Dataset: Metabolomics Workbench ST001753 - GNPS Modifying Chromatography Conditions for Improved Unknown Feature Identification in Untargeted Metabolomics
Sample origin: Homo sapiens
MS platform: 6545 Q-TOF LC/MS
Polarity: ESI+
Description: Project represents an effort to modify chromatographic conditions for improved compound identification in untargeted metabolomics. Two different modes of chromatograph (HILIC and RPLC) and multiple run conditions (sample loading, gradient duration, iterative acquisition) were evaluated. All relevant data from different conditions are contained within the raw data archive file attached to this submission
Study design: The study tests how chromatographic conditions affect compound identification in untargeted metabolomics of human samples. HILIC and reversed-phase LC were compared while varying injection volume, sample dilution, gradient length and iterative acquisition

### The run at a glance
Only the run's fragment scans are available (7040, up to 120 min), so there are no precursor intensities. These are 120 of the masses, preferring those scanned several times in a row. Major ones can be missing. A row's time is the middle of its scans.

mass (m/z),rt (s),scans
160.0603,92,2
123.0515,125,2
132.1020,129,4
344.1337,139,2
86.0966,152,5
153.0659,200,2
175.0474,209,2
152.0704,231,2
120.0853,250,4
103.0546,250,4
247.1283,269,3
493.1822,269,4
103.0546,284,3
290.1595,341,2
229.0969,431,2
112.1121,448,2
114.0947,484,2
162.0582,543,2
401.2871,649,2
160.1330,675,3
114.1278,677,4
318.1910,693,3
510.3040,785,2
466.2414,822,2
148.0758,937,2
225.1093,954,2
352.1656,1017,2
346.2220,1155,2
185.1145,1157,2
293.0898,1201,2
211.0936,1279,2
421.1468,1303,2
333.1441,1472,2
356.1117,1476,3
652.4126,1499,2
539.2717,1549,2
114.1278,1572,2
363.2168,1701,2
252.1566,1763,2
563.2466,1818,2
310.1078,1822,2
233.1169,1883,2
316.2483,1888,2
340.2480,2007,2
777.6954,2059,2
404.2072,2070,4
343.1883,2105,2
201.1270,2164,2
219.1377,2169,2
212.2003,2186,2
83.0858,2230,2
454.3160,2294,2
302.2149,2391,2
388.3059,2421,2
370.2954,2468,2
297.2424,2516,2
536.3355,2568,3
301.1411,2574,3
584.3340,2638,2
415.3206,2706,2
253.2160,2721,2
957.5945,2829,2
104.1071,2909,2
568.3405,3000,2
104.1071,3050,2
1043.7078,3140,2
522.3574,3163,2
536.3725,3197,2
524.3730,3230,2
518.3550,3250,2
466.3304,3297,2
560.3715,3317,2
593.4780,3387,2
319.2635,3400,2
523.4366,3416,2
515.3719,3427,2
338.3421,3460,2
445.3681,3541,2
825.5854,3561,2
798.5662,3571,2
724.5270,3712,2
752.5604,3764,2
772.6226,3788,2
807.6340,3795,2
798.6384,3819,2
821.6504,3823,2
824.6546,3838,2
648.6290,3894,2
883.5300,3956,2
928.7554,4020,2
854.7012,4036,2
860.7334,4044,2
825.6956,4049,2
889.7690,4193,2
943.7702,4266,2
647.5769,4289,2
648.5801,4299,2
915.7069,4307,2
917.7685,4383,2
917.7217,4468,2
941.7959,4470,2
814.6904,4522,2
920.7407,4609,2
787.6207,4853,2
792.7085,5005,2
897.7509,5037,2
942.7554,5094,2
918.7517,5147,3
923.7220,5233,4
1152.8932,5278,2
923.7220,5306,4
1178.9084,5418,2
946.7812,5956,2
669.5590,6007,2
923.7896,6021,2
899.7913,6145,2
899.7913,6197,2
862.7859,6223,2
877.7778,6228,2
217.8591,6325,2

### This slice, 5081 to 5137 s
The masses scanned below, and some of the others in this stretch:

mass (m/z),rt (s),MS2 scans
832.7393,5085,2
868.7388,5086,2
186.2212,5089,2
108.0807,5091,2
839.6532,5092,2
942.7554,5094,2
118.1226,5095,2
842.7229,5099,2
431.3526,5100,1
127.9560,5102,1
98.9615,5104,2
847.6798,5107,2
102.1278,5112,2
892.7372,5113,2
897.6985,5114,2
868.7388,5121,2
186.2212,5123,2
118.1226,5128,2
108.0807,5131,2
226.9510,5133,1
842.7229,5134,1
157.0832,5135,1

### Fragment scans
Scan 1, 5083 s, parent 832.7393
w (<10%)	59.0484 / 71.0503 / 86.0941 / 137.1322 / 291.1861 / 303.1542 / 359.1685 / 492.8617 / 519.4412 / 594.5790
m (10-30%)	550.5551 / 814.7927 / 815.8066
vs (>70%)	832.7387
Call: Tentative composition C52H98NO6+.

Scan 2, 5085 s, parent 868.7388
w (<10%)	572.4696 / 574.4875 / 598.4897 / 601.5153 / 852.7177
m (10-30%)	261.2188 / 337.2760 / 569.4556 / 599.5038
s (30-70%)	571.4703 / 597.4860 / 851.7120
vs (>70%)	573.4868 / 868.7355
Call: Level 3: TG 52:6 | C55H94O6 | [M+NH4]+.
Assigned peaks: m/z 868.7355 C55H98NO6+ (precursor); m/z 851.7120 C55H95O6+ (loss of NH3); m/z 601.5153 C39H69O4+; m/z 599.5038 C39H67O4+; m/z 597.4860 C39H65O4+; m/z 573.4868 C37H65O4+; m/z 571.4703 C37H63O4+; m/z 569.4556 C37H61O4+; m/z 337.2760 C24H35N+•

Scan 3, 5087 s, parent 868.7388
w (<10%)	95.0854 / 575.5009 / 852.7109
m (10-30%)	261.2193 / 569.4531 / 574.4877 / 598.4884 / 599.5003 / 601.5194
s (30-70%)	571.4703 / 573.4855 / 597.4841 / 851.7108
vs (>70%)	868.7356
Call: Lipid: TG 52:6 (C55H94O6, [M+NH4]+). Only the total of carbons and double bonds is known.
Assigned peaks: m/z 868.7356 C55H98NO6+ (precursor); m/z 851.7108 C55H95O6+ (loss of NH3); m/z 601.5194 C39H69O4+; m/z 599.5003 C39H67O4+; m/z 597.4841 C39H65O4+; m/z 575.5009 C37H67O4+; m/z 573.4855 C37H65O4+; m/z 571.4703 C37H63O4+; m/z 569.4531 C37H61O4+; m/z 95.0854 C7H11+

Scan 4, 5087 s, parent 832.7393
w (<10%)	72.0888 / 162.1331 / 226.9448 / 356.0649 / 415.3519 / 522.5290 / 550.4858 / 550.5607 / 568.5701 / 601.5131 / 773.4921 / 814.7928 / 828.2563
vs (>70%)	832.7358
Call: Tentative composition C52H98NO6+.

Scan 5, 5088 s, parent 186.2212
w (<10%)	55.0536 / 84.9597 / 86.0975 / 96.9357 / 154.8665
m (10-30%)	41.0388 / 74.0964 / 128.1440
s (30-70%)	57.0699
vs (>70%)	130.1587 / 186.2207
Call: Ion formula C12H28N+; adduct and structure open. Confidence 1.00. Likely class: Organonitrogen compounds.
Assigned peaks: m/z 186.2207 C12H28N+ (precursor); m/z 130.1587 C8H20N+ (loss of C4H8); m/z 128.1440 C8H18N+ (loss of C4H10); m/z 74.0964 C4H12N+; m/z 57.0699 C4H9+; m/z 55.0536 C4H7+; m/z 41.0388 C3H5+

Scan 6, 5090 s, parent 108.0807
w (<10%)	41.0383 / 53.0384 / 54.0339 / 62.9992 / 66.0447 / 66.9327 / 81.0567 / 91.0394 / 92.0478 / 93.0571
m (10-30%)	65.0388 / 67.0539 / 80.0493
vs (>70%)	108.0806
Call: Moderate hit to 2,6-Dimethylpyridine, c1(C)cccc(C)n1; C7H9N as [M+H]+. The formula is firmer than the structure. Class: Organoheterocyclic compounds / Pyridines and derivatives.
Assigned peaks: m/z 108.0806 C7H10N+ (precursor); m/z 80.0493 C5H6N+ (loss of C2H4); m/z 67.0539 C5H7+ (loss of C2H3N); m/z 65.0388 C5H5+ (loss of C2H5N); m/z 41.0383 C3H5+ (loss of C4H5N)

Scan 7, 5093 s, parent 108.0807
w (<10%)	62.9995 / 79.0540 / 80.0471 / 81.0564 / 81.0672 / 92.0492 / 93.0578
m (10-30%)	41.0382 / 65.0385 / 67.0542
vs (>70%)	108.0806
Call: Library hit: 2,6-Dimethylpyridine; C7H9N; [M+H]+; Cc1cccc(C)n1. Belongs to Pyridines and derivatives.
Assigned peaks: m/z 108.0806 C7H10N+ (precursor); m/z 93.0578 C6H7N+•; m/z 92.0492 C6H6N+ (loss of CH4); m/z 79.0540 C6H7+ (loss of CH3N); m/z 67.0542 C5H7+ (loss of C2H3N); m/z 65.0385 C5H5+ (loss of C2H5N); m/z 41.0382 C3H5+ (loss of C4H5N)

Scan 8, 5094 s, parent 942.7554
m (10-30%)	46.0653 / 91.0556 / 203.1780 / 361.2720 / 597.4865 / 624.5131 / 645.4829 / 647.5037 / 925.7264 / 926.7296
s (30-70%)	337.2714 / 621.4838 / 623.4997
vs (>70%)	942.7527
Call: Ion formula C61H100NO6+; adduct and structure open. Confidence 0.96. Likely class: Glycerolipids.
Assigned peaks: m/z 942.7527 C61H100NO6+ (precursor); m/z 925.7264 C61H97O6+ (loss of NH3); m/z 647.5037 C43H67O4+; m/z 624.5131 C44H66NO+; m/z 623.4997 C41H67O4+; m/z 621.4838 C41H65O4+; m/z 597.4865 C39H65O4+; m/z 361.2720 C23H37O3+; m/z 337.2714 C21H37O3+

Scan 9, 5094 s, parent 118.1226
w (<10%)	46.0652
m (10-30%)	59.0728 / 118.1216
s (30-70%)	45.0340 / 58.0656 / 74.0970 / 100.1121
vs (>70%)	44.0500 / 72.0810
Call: N,N-Diethylethanolamine, C6H15NO, [M+H]+, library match (level 2). SMILES CCN(CC)CCO Isomers are not excluded. Compound class: Organic nitrogen compounds > Organonitrogen compounds.
Assigned peaks: m/z 118.1216 C6H16NO+ (precursor); m/z 100.1121 C6H14N+ (loss of H2O); m/z 74.0970 C4H12N+ (loss of C2H4O); m/z 72.0810 C4H10N+ (loss of C2H6O); m/z 58.0656 C3H8N+ (loss of C3H8O); m/z 46.0652 C2H8N+ (loss of C4H8O); m/z 45.0340 C2H5O+ (loss of C4H11N); m/z 44.0500 C2H6N+ (loss of C4H10O)

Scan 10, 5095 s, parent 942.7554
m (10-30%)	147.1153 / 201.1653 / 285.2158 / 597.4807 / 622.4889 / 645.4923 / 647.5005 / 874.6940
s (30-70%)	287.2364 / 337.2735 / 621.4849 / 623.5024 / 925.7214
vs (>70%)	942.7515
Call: Ion formula C61H100NO6+; adduct and structure open. Confidence 0.99. Likely class: Glycerolipids.
Assigned peaks: m/z 942.7515 C61H100NO6+ (precursor); m/z 874.6940 C56H92NO6+ (loss of C5H8); m/z 647.5005 C43H67O4+; m/z 645.4923 C39H67NO6+•; m/z 623.5024 C41H67O4+; m/z 621.4849 C41H65O4+; m/z 337.2735 C21H37O3+; m/z 287.2364 C20H31O+

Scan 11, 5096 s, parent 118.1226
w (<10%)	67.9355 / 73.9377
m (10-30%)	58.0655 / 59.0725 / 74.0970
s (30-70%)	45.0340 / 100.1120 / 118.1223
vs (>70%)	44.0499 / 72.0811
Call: [M+H]+ of N,N-Diethylethanolamine (C6H15NO); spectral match. CCN(CC)CCO. (Organonitrogen compounds).
Assigned peaks: m/z 118.1223 C6H16NO+ (precursor); m/z 100.1120 C6H14N+ (loss of H2O); m/z 74.0970 C4H12N+ (loss of C2H4O); m/z 72.0811 C4H10N+ (loss of C2H6O); m/z 58.0655 C3H8N+ (loss of C3H8O); m/z 45.0340 C2H5O+ (loss of C4H11N); m/z 44.0499 C2H6N+ (loss of C4H10O)

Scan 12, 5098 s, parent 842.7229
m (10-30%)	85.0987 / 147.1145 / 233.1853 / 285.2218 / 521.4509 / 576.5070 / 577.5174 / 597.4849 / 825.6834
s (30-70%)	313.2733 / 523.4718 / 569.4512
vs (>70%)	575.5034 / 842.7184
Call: Ion formula C53H96NO6+; adduct and structure open. Confidence 0.97. Likely class: Glycerolipids.
Assigned peaks: m/z 842.7184 C53H96NO6+ (precursor); m/z 597.4849 C39H65O4+; m/z 577.5174 C37H69O4+; m/z 575.5034 C37H67O4+; m/z 523.4718 C33H63O4+; m/z 313.2733 C19H37O3+; m/z 285.2218 C20H29O+

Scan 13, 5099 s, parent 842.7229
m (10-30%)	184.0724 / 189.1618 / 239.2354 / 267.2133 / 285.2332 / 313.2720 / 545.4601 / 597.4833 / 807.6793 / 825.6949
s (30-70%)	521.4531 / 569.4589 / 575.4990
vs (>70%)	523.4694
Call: Level 3: TG 50:5 | C53H92O6 | [M+NH4]+. Sum composition; the individual chains are not resolved.
Assigned peaks: m/z 825.6949 C53H93O6+ (loss of NH3); m/z 523.4694 C33H63O4+; m/z 521.4531 C33H61O4+; m/z 313.2720 C19H37O3+; m/z 239.2354 C16H31O+

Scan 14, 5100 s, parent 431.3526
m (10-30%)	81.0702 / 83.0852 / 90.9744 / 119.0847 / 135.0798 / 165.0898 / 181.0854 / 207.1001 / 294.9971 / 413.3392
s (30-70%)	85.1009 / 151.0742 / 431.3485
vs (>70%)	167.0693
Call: Ion formula C28H47O3+; adduct and structure open. Confidence 0.95.
Assigned peaks: m/z 431.3485 C28H47O3+ (precursor); m/z 413.3392 C28H45O2+ (loss of H2O); m/z 181.0854 C10H13O3+; m/z 167.0693 C9H11O3+; m/z 165.0898 C10H13O2+; m/z 151.0742 C9H11O2+; m/z 135.0798 C9H11O+; m/z 119.0847 C9H11+; m/z 85.1009 C6H13+; m/z 83.0852 C6H11+; m/z 81.0702 C6H9+

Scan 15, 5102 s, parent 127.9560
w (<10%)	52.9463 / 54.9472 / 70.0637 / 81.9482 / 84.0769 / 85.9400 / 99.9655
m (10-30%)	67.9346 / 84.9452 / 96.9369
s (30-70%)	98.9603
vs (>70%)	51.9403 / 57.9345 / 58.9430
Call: Reads as inorganic or metal-containing ion. Confidence 0.80.

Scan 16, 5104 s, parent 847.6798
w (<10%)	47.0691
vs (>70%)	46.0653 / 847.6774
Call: Ion formula C53H92NaO6+; adduct and structure open. This ion alone may not settle the call. Much of the strong signal is not assigned to this ion.

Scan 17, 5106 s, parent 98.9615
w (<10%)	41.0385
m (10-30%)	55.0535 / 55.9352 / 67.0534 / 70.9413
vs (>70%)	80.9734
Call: Reads as inorganic or metal-containing ion. Confidence 0.80.

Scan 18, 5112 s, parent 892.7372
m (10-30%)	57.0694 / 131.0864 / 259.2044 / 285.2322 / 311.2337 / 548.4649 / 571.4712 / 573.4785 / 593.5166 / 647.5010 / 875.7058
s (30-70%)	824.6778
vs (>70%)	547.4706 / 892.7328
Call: Ion formula C57H98NO6+; adduct and structure open. Confidence 1.00. Likely class: Glycerolipids.
Assigned peaks: m/z 892.7328 C57H98NO6+ (precursor); m/z 824.6778 C52H90NO6+ (loss of C5H8); m/z 647.5010 C43H67O4+; m/z 593.5166 C40H67NO2+•; m/z 571.4712 C37H63O4+; m/z 548.4649 C34H62NO4+; m/z 547.4706 C35H63O4+; m/z 259.2044 C18H27O+; m/z 57.0694 C4H9+

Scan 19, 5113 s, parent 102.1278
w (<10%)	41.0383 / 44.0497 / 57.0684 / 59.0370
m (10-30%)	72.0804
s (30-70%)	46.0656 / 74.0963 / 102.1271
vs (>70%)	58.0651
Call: Tentatively Triethylamine, CCN(CC)CC or a related isomer (C6H15N, [M+H]+). Confidence 0.50. Likely class: Organonitrogen compounds.
Candidates for C6H15N [M+H]+, with the chance of each: Triethylamine, CCN(CC)CC: 0.47; not listed: 0.53
Assigned peaks: m/z 102.1271 C6H16N+ (precursor); m/z 74.0963 C4H12N+ (loss of C2H4); m/z 72.0804 C4H10N+ (loss of C2H6); m/z 58.0651 C3H8N+ (loss of C3H8); m/z 46.0656 C2H8N+ (loss of C4H8); m/z 44.0497 C2H6N+ (loss of C4H10); m/z 41.0383 C3H5+

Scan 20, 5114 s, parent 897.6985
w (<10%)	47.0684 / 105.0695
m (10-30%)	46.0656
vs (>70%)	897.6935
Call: Ion formula C57H94NaO6+; adduct and structure open. This ion alone may not settle the call.

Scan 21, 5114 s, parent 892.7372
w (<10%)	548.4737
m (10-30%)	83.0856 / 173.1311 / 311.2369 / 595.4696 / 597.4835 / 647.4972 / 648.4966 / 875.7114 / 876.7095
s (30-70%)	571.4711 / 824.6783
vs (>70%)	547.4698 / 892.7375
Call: Ion formula C57H98NO6+; adduct and structure open. Confidence 0.96. Likely class: Glycerolipids.
Assigned peaks: m/z 892.7375 C57H98NO6+ (precursor); m/z 876.7095 C56H94NO6+ (loss of CH4); m/z 875.7114 C57H95O6+ (loss of NH3); m/z 824.6783 C52H90NO6+ (loss of C5H8); m/z 648.4966 C42H66NO4+; m/z 595.4696 C39H63O4+; m/z 571.4711 C37H63O4+; m/z 547.4698 C35H63O4+; m/z 311.2369 C22H31O+; m/z 83.0856 C6H11+

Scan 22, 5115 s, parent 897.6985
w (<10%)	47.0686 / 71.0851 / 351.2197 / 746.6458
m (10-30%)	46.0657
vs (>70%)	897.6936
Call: Ion formula C57H94NaO6+; adduct and structure open. This ion alone may not settle the call.

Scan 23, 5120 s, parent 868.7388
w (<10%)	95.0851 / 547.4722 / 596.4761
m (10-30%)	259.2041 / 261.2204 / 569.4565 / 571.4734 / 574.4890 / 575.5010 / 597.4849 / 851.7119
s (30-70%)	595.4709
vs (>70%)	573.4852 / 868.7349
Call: triacylglycerol; TG 52:6; C55H94O6; [M+NH4]+.
Assigned peaks: m/z 868.7349 C55H98NO6+ (precursor); m/z 851.7119 C55H95O6+ (loss of NH3); m/z 597.4849 C39H65O4+; m/z 595.4709 C39H63O4+; m/z 575.5010 C37H67O4+; m/z 573.4852 C37H65O4+; m/z 571.4734 C37H63O4+; m/z 569.4565 C37H61O4+; m/z 547.4722 C35H63O4+; m/z 261.2204 C18H29O+; m/z 259.2041 C18H27O+; m/z 95.0851 C7H11+

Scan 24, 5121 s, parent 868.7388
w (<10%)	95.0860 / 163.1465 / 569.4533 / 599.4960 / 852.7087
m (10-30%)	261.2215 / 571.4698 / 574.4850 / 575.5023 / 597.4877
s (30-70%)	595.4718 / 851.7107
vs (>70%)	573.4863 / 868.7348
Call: Level 3: TG 52:6 | C55H94O6 | [M+NH4]+.
Assigned peaks: m/z 868.7348 C55H98NO6+ (precursor); m/z 852.7087 C54H94NO6+ (loss of CH4); m/z 851.7107 C55H95O6+ (loss of NH3); m/z 597.4877 C39H65O4+; m/z 595.4718 C39H63O4+; m/z 575.5023 C37H67O4+; m/z 573.4863 C37H65O4+; m/z 571.4698 C37H63O4+; m/z 569.4533 C37H61O4+; m/z 261.2215 C18H29O+; m/z 95.0860 C7H11+

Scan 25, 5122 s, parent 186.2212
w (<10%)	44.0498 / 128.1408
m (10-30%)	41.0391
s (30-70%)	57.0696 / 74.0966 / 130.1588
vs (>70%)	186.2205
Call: Ion formula C12H28N+; adduct and structure open. Confidence 1.00. Likely class: Organonitrogen compounds.
Assigned peaks: m/z 186.2205 C12H28N+ (precursor); m/z 130.1588 C8H20N+ (loss of C4H8); m/z 74.0966 C4H12N+; m/z 57.0696 C4H9+; m/z 44.0498 C2H6N+; m/z 41.0391 C3H5+

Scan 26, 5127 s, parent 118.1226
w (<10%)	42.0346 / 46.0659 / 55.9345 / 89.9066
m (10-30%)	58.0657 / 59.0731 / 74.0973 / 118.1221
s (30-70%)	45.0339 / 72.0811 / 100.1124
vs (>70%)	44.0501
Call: Putatively N,N-Diethylethanolamine (C6H15NO, [M+H]+): CCN(CC)CCO A positional isomer or stereoisomer could give the same spectrum. Class: Organic nitrogen compounds > Organonitrogen compounds.
Assigned peaks: m/z 118.1221 C6H16NO+ (precursor); m/z 100.1124 C6H14N+ (loss of H2O); m/z 72.0811 C4H10N+ (loss of C2H6O); m/z 58.0657 C3H8N+ (loss of C3H8O); m/z 46.0659 C2H8N+ (loss of C4H8O); m/z 45.0339 C2H5O+ (loss of C4H11N); m/z 44.0501 C2H6N+ (loss of C4H10O)

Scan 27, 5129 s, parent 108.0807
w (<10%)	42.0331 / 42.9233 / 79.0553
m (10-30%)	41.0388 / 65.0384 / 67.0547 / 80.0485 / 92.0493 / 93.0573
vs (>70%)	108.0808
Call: [M+H]+, C7H9N, n1c(C)cccc1C, 2,6-Dimethylpyridine [level 2] No standard was run, so an isomer is possible. Belongs to Organoheterocyclic compounds / Pyridines and derivatives.
Assigned peaks: m/z 108.0808 C7H10N+ (precursor); m/z 93.0573 C6H7N+•; m/z 92.0493 C6H6N+ (loss of CH4); m/z 80.0485 C5H6N+ (loss of C2H4); m/z 67.0547 C5H7+ (loss of C2H3N); m/z 65.0384 C5H5+ (loss of C2H5N); m/z 42.0331 C2H4N+ (loss of C5H6); m/z 41.0388 C3H5+ (loss of C4H5N)

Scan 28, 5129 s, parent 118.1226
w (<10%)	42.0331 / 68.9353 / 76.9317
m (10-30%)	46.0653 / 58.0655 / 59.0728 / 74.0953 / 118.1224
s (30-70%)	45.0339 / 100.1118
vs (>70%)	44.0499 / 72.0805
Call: C6H15NO, seen as [M+H]+. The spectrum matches N,N-Diethylethanolamine, CCN(CC)CCO (MSI level 2). Class: Organic nitrogen compounds / Organonitrogen compounds.
Assigned peaks: m/z 118.1224 C6H16NO+ (precursor); m/z 100.1118 C6H14N+ (loss of H2O); m/z 74.0953 C4H12N+ (loss of C2H4O); m/z 72.0805 C4H10N+ (loss of C2H6O); m/z 58.0655 C3H8N+ (loss of C3H8O); m/z 46.0653 C2H8N+ (loss of C4H8O); m/z 45.0339 C2H5O+ (loss of C4H11N); m/z 44.0499 C2H6N+ (loss of C4H10O)

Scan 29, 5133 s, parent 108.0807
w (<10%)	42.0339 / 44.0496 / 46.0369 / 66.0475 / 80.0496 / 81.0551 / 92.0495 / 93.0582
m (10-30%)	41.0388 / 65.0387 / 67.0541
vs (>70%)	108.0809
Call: C7H9N, seen as [M+H]+. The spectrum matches 2,6-Dimethylpyridine, Cc1cccc(C)n1 (MSI level 2). No standard was run, so an isomer is possible. (Pyridines and derivatives).
Assigned peaks: m/z 108.0809 C7H10N+ (precursor); m/z 92.0495 C6H6N+ (loss of CH4); m/z 80.0496 C5H6N+ (loss of C2H4); m/z 67.0541 C5H7+ (loss of C2H3N); m/z 65.0387 C5H5+ (loss of C2H5N); m/z 42.0339 C2H4N+ (loss of C5H6); m/z 41.0388 C3H5+ (loss of C4H5N)

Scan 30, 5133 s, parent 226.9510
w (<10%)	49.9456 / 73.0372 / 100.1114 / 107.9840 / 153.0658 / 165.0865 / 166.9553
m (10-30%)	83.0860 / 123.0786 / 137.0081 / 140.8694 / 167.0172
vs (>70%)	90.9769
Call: No formula scored well. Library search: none.

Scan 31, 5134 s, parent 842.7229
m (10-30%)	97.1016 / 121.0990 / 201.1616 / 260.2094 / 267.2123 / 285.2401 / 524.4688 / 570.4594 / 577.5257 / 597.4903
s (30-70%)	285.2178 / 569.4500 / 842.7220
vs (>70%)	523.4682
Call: Ion formula C53H96NO6+; adduct and structure open.

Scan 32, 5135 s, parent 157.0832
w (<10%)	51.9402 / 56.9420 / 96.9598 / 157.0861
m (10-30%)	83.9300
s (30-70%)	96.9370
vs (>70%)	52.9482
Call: Reads as inorganic or metal-containing ion. Confidence 0.80.

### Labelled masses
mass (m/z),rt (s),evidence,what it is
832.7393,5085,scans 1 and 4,tentatively C52H98NO6+
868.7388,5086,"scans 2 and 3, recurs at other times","TG 52:6, C55H94O6 [M+NH4]+ (perhaps background, or a peak's tail)"
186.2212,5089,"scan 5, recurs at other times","C12H28N+ (perhaps background, or a peak's tail)"
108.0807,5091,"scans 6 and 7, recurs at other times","putatively 2,6-Dimethylpyridine, C7H9N [M+H]+, usually a lab contaminant (perhaps background, or a peak's tail)"
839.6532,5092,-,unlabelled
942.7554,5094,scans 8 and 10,C61H100NO6+
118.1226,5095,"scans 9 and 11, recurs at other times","putatively N,N-Diethylethanolamine, C6H15NO [M+H]+, usually a lab contaminant (perhaps background, or a peak's tail)"
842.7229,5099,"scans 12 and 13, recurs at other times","TG 50:5, C53H92O6 [M+NH4]+ (perhaps background, or a peak's tail)"
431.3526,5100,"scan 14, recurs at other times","C28H47O3+ (perhaps background, or a peak's tail)"
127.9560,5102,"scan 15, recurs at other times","probably an inorganic or metal-containing ion (perhaps background, or a peak's tail)"
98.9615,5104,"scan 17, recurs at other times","probably an inorganic or metal-containing ion (perhaps background, or a peak's tail)"
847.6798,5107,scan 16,probably C53H92NaO6+ (the spectrum may be mixed)
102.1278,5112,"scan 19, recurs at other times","tentatively Triethylamine or an isomer, C6H15N [M+H]+, usually a lab contaminant (perhaps background, or a peak's tail)"
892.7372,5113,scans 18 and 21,C57H98NO6+
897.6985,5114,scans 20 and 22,probably C57H94NaO6+
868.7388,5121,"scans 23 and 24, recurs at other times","TG 52:6, C55H94O6 [M+NH4]+ (perhaps background, or a peak's tail)"
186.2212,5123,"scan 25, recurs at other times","C12H28N+ (perhaps background, or a peak's tail)"
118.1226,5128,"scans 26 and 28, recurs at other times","putatively N,N-Diethylethanolamine, C6H15NO [M+H]+, usually a lab contaminant (perhaps background, or a peak's tail)"
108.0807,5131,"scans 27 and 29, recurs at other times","putatively 2,6-Dimethylpyridine, C7H9N [M+H]+, usually a lab contaminant (perhaps background, or a peak's tail)"
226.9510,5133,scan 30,unlabelled
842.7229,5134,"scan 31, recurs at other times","probably C53H96NO6+ (perhaps background, or a peak's tail)"
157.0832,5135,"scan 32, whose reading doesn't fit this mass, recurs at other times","unlabelled (perhaps background, or a peak's tail)"